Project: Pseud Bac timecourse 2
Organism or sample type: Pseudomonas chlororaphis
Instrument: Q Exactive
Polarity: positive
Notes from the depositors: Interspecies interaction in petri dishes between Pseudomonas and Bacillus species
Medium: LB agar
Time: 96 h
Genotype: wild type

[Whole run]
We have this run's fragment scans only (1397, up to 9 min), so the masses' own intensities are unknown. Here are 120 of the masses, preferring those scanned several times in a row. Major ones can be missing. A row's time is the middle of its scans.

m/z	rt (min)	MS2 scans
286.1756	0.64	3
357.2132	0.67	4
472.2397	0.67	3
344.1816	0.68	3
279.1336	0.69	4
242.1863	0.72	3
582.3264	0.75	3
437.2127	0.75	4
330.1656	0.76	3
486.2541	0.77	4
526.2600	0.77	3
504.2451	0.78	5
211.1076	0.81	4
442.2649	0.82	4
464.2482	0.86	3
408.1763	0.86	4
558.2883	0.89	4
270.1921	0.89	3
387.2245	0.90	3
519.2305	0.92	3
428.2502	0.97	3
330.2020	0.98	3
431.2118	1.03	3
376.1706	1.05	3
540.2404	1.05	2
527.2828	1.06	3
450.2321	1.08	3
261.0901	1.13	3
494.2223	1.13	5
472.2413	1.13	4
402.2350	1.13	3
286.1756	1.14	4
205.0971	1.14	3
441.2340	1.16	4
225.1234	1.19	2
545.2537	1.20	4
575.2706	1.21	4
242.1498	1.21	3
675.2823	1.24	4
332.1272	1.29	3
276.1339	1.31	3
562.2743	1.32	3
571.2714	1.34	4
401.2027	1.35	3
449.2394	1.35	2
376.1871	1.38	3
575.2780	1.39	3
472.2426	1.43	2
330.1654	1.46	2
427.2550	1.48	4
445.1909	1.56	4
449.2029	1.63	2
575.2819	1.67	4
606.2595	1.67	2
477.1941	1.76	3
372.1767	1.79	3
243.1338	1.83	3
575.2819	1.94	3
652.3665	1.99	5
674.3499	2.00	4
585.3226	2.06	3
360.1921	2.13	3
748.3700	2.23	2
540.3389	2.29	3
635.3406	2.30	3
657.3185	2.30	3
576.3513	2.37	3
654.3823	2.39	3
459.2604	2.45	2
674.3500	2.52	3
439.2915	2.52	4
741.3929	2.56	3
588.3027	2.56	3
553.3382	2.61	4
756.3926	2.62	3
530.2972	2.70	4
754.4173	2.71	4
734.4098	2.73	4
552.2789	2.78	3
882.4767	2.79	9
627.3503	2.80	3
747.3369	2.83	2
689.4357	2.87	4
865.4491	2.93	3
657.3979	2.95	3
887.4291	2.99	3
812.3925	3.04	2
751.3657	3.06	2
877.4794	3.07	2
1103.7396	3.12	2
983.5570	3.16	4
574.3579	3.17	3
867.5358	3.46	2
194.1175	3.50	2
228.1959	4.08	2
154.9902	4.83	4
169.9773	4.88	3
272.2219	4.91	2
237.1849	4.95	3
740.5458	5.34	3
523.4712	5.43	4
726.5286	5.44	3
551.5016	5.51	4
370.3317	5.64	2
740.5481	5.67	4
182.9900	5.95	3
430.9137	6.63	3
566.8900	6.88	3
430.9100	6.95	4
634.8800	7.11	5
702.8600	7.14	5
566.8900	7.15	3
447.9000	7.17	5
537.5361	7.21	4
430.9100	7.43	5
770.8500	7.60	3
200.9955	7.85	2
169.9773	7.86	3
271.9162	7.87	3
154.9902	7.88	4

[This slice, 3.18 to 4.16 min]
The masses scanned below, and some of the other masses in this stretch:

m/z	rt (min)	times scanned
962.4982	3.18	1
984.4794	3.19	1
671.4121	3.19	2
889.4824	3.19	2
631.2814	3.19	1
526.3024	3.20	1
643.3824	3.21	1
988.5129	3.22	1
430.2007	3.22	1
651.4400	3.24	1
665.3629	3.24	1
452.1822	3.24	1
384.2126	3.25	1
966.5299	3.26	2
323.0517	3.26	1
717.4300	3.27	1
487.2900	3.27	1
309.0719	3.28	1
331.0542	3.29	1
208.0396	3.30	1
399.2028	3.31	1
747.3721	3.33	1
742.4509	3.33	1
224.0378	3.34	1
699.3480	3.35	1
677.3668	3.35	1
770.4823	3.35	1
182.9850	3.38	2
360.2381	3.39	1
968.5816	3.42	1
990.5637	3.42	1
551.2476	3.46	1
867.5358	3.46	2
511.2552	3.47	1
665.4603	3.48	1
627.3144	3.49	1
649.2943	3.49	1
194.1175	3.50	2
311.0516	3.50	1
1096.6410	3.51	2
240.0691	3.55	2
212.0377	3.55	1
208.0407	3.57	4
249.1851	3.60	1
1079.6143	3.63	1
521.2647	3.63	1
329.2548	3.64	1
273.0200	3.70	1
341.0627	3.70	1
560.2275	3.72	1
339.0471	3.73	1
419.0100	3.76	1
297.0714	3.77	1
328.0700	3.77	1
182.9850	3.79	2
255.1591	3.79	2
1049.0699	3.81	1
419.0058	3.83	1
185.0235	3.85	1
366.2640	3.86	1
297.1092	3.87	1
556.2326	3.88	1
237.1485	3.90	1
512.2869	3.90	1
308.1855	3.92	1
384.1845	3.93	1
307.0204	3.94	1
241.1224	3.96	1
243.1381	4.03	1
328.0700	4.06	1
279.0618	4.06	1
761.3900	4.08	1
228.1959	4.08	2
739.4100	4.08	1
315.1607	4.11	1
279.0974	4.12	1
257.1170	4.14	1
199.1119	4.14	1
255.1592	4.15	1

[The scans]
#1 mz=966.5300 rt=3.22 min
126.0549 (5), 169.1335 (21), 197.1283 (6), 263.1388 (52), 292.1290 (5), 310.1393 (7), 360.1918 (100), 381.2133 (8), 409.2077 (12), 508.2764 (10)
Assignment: Fragments: 310.1393 C14H20N3O5+, 263.1388 C14H19N2O3+, 197.1283 C10H17N2O2+, 169.1335 C9H17N2O+. Likely formula C48H71N9O12 ([M+H]+, ion C48H72N9O12+). Estimated probability 0.73.

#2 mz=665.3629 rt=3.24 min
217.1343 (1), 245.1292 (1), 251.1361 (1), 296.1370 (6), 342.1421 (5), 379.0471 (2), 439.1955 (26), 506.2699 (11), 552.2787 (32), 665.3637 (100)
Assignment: Likely formula C33H50N6O7 ([M+Na]+, ion C33H50N6NaO7+). Estimated probability 0.99. Class: Polypeptides.

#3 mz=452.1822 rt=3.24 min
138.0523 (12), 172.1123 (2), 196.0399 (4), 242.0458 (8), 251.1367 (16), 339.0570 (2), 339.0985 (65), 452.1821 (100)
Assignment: Likely formula C19H31N3O6S ([M+Na]+, ion C19H31N3NaO6S+). Estimated probability 0.96. Class: Carboxylic acids and derivatives.

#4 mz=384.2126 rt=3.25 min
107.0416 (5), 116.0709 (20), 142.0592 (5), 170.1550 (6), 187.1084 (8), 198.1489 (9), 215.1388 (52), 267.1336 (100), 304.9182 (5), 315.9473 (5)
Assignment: Peaks explained: 267.1336 C13H19N2O4+, 215.1388 C10H19N2O3+, 198.1489 C11H20NO2+, 187.1084 C8H15N2O3+, 116.0709 C5H10NO2+. Likely formula C18H29N3O6 ([M+H]+, ion C18H30N3O6+). Estimated probability 0.96.

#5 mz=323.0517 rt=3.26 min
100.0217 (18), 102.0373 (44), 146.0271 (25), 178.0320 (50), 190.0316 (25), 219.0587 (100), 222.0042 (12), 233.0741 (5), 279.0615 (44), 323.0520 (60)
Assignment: [M+H]+ of C14H14N2O3S2, probably CN1C(C(=O)O)CSC1c1csc(-c2ccccc2O)n1. Estimated probability 0.72. Class: Carboxylic acids and derivatives.
Chance of each structure for C14H14N2O3S2 [M+H]+: CN1C(C(=O)O)CSC1c1csc(-c2ccccc2O)n1 (0.72) | something else (0.28)

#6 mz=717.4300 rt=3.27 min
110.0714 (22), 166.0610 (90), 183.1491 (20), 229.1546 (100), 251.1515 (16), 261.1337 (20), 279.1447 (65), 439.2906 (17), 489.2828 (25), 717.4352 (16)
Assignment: Assigned ions: 229.1546 C11H21N2O3+, 166.0610 C7H8N3O2+. Likely formula C35H56N8O8 ([M+H]+, ion C35H57N8O8+). Estimated probability 0.86.

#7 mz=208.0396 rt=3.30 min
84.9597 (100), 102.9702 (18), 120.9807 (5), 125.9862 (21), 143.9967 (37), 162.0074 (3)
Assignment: Probably not a sample metabolite as such: calcium adduct ion, CaC7H10N3O2+. Estimated probability 0.80.

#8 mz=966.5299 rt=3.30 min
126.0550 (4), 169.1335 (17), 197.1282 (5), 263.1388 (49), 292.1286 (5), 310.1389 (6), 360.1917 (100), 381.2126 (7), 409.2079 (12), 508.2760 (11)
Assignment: Likely formula C48H71N9O12 ([M+H]+, ion C48H72N9O12+). Estimated probability 0.73.

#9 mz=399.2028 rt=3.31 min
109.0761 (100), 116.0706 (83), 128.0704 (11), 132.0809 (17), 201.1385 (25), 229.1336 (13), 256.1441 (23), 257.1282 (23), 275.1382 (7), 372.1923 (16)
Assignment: Fragment formulas: 257.1282 C15H17N2O2+, 256.1441 C15H18N3O+, 201.1385 C13H17N2+, 132.0809 C9H10N+, 116.0706 C5H10NO2+, 109.0761 C6H9N2+. Likely formula C21H26N4O4 ([M+H]+, ion C21H27N4O4+). Estimated probability 0.99.
Chance of each structure for C21H26N4O4 [M+H]+: N#CCN1CCCC1C(=O)NC(Cc1ccccc1)C(=O)N1CCCC1C(=O)O (in silico) (0.17) | something else (0.83)

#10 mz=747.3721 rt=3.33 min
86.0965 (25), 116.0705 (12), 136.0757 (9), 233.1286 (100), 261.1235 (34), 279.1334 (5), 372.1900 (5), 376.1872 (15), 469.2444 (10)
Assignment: Likely formula C39H50N6O9 ([M+H]+, ion C39H51N6O9+). Estimated probability 0.96. Class: Polypeptides.
Chance of each structure for C39H50N6O9 [M+H]+: CC(C)CC(NC(=O)C(Cc1ccccc1)NC(=O)C1CCC(=O)N1)C(=O)N1CCCC1C(=O)NC(Cc1ccc(O)cc1)C(=O)N1CCCC1C(=O)O (in silico) (0.18) | something else (0.82)

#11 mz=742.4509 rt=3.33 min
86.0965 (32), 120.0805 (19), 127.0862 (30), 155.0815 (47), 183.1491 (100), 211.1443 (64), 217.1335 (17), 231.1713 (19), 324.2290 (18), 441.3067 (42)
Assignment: Likely formula C38H59N7O8 ([M+H]+, ion C38H60N7O8+). Estimated probability 0.96. Class: Polypeptides.
Chance of each structure for C38H59N7O8 [M+H]+: CCC(C)C(NC(=O)C(NC(=O)C1CCCN1C(=O)C(Cc1ccccc1)NC(=O)C1CCCN1C(=O)CN)C(C)CC)C(=O)NC(C(=O)O)C(C)C (0.48) | CCC(C)C(NC(=O)C1CCCN1C(=O)C(Cc1ccccc1)NC(=O)C1CCCN1C(=O)CN)C(=O)NC(CC(C)C)C(=O)NC(C(=O)O)C(C)C (0.12) | something else (0.40)

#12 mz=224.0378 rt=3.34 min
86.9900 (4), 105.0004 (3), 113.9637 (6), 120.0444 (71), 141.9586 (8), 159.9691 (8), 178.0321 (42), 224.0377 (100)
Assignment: Neutral losses: CH2O2 (formic acid (or H2O + CO)) to 178.0321. Level 2: Dihydroaeruginoic acid | C10H9NO3S | [M+H]+ | O=C(O)C1CSC(c2ccccc2O)=N1. (Organic acids and derivatives / Carboxylic acids and derivatives)

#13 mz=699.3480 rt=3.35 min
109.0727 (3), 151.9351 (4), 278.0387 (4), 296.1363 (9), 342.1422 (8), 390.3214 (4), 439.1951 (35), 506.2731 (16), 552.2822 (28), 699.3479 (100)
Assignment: Likely formula C36H48N6O7 ([M+Na]+, ion C36H48N6NaO7+). Estimated probability 0.92. Class: Polypeptides. This ion alone may not settle the call.

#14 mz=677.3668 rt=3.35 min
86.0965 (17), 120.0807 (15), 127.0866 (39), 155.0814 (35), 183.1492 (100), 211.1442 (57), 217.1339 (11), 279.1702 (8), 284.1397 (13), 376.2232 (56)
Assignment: Comes out with scan 13, and together they fit one molecule, C36H48N6O7, as [M+Na]+ there and [M+H]+ here. That would make the ion C36H49N6O7+.

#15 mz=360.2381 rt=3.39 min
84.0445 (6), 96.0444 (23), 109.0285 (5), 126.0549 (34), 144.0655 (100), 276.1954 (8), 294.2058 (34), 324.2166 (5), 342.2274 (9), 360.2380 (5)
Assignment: Composition C18H34NO6+; not identified further. Estimated probability 1.00.

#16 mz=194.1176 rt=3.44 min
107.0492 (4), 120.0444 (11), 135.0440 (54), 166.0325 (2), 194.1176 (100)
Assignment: Peaks explained: 135.0440 C8H7O2+, 120.0444 C7H6NO+, 107.0492 C7H7O+. Likely formula C11H15NO2 ([M+H]+, ion C11H16NO2+). Estimated probability 0.93.

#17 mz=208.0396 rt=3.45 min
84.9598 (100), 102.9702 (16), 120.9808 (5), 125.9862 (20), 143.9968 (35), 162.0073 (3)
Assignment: Probably not a sample metabolite as such: calcium adduct ion, CaC7H10N3O2+. Estimated probability 0.80.

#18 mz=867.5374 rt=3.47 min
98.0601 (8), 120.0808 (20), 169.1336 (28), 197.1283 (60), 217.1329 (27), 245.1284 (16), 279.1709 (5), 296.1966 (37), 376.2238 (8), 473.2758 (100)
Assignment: Tentative composition C45H71N8O9+. Estimated probability 0.66.

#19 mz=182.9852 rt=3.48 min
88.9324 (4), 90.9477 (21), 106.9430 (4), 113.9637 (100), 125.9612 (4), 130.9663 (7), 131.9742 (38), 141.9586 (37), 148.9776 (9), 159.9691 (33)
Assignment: Likely inorganic or metal-containing ion. Estimated probability 0.80.

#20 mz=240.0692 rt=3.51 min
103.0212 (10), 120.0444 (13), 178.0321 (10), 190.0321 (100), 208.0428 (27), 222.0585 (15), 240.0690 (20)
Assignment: Likely formula C11H13NO3S ([M+H]+, ion C11H14NO3S+). Estimated probability 0.97.
Chance of each structure for C11H13NO3S [M+H]+: COC(O)C1CSC(c2ccccc2O)=N1 (in silico) (0.09) | COCC1(O)CSC(c2ccccc2O)=N1 (in silico) (0.04) | COC1(CO)CSC(c2ccccc2O)=N1 (in silico) (0.03) | COC1SC(c2ccccc2O)=NC1CO (in silico) (0.03) | something else (0.81)

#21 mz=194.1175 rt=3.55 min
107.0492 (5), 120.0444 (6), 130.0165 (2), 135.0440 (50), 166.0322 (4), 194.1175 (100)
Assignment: Composition C11H16NO2+; not identified further. Estimated probability 1.00.

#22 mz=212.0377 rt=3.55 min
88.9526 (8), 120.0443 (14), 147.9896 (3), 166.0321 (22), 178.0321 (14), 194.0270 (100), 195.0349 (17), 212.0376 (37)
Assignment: Likely formula C9H9NO3S ([M+H]+, ion C9H10NO3S+). Estimated probability 0.92.

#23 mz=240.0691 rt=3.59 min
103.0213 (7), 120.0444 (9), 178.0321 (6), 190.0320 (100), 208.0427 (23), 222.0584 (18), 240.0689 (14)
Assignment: Likely formula C11H13NO3S ([M+H]+, ion C11H14NO3S+). Estimated probability 0.97.
Chance of each structure for C11H13NO3S [M+H]+: COC(O)C1CSC(c2ccccc2O)=N1 (in silico) (0.09) | COCC1(O)CSC(c2ccccc2O)=N1 (in silico) (0.04) | COC1(CO)CSC(c2ccccc2O)=N1 (in silico) (0.03) | COC1SC(c2ccccc2O)=NC1CO (in silico) (0.03) | something else (0.81)

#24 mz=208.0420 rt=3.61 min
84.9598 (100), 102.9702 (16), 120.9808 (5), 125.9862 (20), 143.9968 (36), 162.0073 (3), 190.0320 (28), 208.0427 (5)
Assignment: Composition C10H10NO2S+; not identified further. Possibly formed in the source. Some main peaks are unassigned, so the spectrum may be mixed.

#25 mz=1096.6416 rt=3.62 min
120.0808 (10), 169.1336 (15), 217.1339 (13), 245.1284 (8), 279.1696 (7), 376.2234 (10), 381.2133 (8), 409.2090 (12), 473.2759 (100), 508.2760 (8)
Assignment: Tentative composition C54H86N11O13+. Estimated probability 0.57.

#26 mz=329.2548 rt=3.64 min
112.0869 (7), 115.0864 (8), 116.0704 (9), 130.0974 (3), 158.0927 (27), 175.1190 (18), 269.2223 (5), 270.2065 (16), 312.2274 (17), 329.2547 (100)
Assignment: Assigned product ions: 175.1190 C6H15N4O2+, 158.0927 C6H12N3O2+. C16H32N4O3, seen as [M+H]+. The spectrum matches C10:0 N-Acyl Arginine, CCCCCCCCCC(=O)NC(CCCN=C(N)N)C(=O)O (MSI level 2).

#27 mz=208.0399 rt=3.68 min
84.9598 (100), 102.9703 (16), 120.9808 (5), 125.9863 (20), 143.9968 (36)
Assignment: Probably not a sample metabolite as such: calcium adduct ion, CaC7H10N3O2+. Estimated probability 0.80.

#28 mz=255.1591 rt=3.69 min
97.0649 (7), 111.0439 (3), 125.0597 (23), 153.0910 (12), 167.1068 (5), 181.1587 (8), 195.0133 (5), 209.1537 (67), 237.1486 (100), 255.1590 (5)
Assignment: Likely formula C14H22O4 ([M+H]+, ion C14H23O4+). Estimated probability 0.98.

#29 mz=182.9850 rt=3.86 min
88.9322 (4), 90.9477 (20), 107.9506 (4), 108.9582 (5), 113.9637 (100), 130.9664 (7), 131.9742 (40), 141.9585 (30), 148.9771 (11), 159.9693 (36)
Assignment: Likely inorganic or metal-containing ion. Estimated probability 0.80.

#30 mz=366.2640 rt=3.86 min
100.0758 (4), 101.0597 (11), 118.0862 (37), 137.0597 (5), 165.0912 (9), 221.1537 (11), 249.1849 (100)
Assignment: Composition C21H36NO4+; not identified further. Estimated probability 1.00.

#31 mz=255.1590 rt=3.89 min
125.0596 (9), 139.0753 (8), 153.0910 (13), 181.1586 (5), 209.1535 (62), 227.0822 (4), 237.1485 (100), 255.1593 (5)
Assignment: Likely formula C14H22O4 ([M+H]+, ion C14H23O4+). Estimated probability 0.99.

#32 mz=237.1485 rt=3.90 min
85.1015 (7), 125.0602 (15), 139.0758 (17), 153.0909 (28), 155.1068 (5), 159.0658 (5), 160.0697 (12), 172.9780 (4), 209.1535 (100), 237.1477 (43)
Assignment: Composition C14H21O3+; not identified further. Estimated probability 1.00.

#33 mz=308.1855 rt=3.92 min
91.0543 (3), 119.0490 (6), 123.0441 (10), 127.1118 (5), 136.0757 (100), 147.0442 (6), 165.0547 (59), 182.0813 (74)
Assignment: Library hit: Tyr-C8:0; C17H25NO4; [M+H]+; C(=O)(O)C(Cc1ccc(O)cc1)NC(=O)CCCCCCC.

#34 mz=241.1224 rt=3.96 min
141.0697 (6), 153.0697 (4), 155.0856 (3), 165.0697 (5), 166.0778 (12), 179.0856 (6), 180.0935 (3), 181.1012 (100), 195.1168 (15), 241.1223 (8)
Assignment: Composition C16H17O2+; not identified further. Estimated probability 1.00.

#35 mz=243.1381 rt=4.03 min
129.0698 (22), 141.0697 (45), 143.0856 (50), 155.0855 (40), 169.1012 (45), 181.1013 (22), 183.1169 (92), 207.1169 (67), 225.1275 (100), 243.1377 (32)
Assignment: Peaks explained: 225.1275 C16H17O+, 207.1169 C16H15+, 183.1169 C14H15+, 143.0856 C11H11+. Composition C16H19O2+; not identified further. Estimated probability 1.00.

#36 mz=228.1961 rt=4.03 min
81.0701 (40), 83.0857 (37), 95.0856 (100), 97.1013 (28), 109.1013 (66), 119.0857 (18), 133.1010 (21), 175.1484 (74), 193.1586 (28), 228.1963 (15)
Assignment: Fragments: 175.1484 C13H19+, 109.1013 C8H13+, 95.0856 C7H11+, 81.0701 C6H9+. Composition C13H26NO2+; not identified further. Estimated probability 1.00.

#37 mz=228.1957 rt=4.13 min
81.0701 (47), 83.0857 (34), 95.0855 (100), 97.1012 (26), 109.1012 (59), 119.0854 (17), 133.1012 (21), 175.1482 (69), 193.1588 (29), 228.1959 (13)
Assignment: Peaks explained: 175.1482 C13H19+, 109.1012 C8H13+, 95.0855 C7H11+. Composition C13H26NO2+; not identified further. Estimated probability 1.00. Class: Fatty Acyls.

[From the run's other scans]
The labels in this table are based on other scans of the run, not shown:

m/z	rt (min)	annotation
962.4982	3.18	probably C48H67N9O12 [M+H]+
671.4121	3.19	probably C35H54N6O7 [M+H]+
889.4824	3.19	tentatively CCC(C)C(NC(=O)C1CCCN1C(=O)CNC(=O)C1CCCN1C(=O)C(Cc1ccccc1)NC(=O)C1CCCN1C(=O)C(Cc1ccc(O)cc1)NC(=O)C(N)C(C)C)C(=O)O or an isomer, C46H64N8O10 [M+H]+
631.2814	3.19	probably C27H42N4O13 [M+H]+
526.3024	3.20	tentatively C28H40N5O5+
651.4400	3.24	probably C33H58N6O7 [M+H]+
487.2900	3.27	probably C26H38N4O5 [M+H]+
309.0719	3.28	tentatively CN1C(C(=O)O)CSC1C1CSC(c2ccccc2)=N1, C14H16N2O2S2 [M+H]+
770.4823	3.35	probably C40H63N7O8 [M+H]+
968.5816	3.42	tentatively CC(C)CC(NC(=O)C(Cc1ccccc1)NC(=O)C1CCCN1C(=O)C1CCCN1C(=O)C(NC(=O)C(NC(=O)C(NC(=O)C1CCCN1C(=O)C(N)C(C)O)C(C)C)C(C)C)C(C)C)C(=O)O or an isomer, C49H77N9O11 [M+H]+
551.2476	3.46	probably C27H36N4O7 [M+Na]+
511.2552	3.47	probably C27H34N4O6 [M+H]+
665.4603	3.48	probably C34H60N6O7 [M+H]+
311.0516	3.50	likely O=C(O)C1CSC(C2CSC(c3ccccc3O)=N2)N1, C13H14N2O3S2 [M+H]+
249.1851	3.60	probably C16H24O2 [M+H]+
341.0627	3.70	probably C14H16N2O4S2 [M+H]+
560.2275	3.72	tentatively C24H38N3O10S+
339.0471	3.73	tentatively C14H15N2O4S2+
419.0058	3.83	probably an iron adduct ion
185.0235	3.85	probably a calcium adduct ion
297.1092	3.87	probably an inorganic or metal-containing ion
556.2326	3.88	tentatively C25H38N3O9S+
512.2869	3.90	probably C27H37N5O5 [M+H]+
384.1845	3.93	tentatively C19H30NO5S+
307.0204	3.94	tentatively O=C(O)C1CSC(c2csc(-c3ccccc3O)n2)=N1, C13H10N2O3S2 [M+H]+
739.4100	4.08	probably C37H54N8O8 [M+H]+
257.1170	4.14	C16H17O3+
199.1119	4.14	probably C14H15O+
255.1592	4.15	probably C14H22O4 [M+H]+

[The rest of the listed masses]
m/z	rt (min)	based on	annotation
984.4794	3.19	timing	probably [M+Na]+ of the molecule that gives 962.4982 (C48H67N9O12)
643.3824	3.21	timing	probably [M+H]+ of the molecule that gives 665.3629 (C33H50N6O7)
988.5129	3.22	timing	probably [M+Na]+ of the molecule that gives 966.5299 (C48H71N9O12)
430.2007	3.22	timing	probably [M+H]+ of the molecule that gives 452.1822 (C19H31N3O6S)
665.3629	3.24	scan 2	probably C33H50N6O7 [M+Na]+
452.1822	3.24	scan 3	probably C19H31N3O6S [M+Na]+
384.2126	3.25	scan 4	probably C18H29N3O6 [M+H]+
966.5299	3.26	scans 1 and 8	probably C48H71N9O12 [M+H]+
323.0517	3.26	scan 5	likely CN1C(C(=O)O)CSC1c1csc(-c2ccccc2O)n1, C14H14N2O3S2 [M+H]+
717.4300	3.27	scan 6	probably C35H56N8O8 [M+H]+
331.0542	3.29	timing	probably [M+Na]+ of the molecule that gives 309.0719 (tentatively CN1C(C(=O)O)CSC1C1CSC(c2ccccc2)=N1)
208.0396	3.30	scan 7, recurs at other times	probably a calcium adduct ion (perhaps background, or a peak's tail)
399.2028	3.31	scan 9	probably C21H26N4O4 [M+H]+
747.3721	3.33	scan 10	probably C39H50N6O9 [M+H]+
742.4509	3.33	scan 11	probably C38H59N7O8 [M+H]+
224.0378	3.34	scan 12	putatively Dihydroaeruginoic acid, C10H9NO3S [M+H]+
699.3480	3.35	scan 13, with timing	probably [M+Na]+ of the molecule that gives 677.3668 (C36H48N6O7)
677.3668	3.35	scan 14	probably C36H48N6O7 [M+H]+
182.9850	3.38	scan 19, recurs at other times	probably an inorganic or metal-containing ion (perhaps background, or a peak's tail)
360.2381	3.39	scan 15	C18H34NO6+
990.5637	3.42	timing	probably [M+Na]+ of the molecule that gives 968.5816 (C49H77N9O11)
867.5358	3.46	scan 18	tentatively C45H71N8O9+
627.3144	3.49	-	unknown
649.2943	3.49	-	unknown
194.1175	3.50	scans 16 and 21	probably C11H15NO2 [M+H]+
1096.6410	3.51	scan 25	tentatively C54H86N11O13+
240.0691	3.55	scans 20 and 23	probably C11H13NO3S [M+H]+
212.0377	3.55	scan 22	probably C9H9NO3S [M+H]+
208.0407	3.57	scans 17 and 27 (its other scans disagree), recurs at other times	probably a calcium adduct ion (perhaps background, or a peak's tail)
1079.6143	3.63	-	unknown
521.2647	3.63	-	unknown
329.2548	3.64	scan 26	putatively C10:0 N-Acyl Arginine, C16H32N4O3 [M+H]+
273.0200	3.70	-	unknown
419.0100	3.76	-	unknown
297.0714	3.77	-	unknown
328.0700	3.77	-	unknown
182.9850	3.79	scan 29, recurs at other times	probably an inorganic or metal-containing ion (perhaps background, or a peak's tail)
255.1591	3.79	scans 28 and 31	probably C14H22O4 [M+H]+
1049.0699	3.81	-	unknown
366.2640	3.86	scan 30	C21H36NO4+
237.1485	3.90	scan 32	C14H21O3+
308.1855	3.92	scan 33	putatively Tyr-C8:0, C17H25NO4 [M+H]+
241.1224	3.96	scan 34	C16H17O2+
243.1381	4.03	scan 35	C16H19O2+
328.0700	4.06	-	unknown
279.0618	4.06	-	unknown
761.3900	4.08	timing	probably [M+Na]+ of the molecule that gives 739.4100 (C37H54N8O8)
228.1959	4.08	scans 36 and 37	C13H26NO2+
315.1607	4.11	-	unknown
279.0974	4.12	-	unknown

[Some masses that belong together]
- At 3.18 min, 2 masses probably come from one molecule, C48H67N9O12: 962.4982 [M+H]+ and 984.4794 [M+Na]+.
- At 3.24 min, 2 masses probably come from one molecule, C33H50N6O7: 665.3629 [M+Na]+ and 643.3824 [M+H]+.
- At 3.24 min, 2 masses probably come from one molecule, C19H31N3O6S: 452.1822 [M+Na]+ and 430.2007 [M+H]+.
- At 3.26 min, 2 masses probably come from one molecule, C48H71N9O12: 966.5299 [M+H]+ and 988.5129 [M+Na]+.
- At 3.28 min, 2 masses probably come from one molecule, tentatively CN1C(C(=O)O)CSC1C1CSC(c2ccccc2)=N1 (C14H16N2O2S2): 309.0719 [M+H]+ and 331.0542 [M+Na]+.
- At 3.35 min, 2 masses probably come from one molecule, C36H48N6O7: 677.3668 [M+H]+ and 699.3480 [M+Na]+.
- At 3.42 min, 2 masses probably come from one molecule, tentatively CC(C)CC(NC(=O)C(Cc1ccccc1)NC(=O)C1CCCN1C(=O)C1CCCN1C(=O)C(NC(=O)C(NC(=O)C(NC(=O)C1CCCN1C(=O)C(N)C(C)O)C(C)C)C(C)C)C(C)C)C(=O)O or an isomer (C49H77N9O11): 968.5816 [M+H]+ and 990.5637 [M+Na]+.
- At 4.08 min, 2 masses probably come from one molecule, C37H54N8O8: 739.4100 [M+H]+ and 761.3900 [M+Na]+.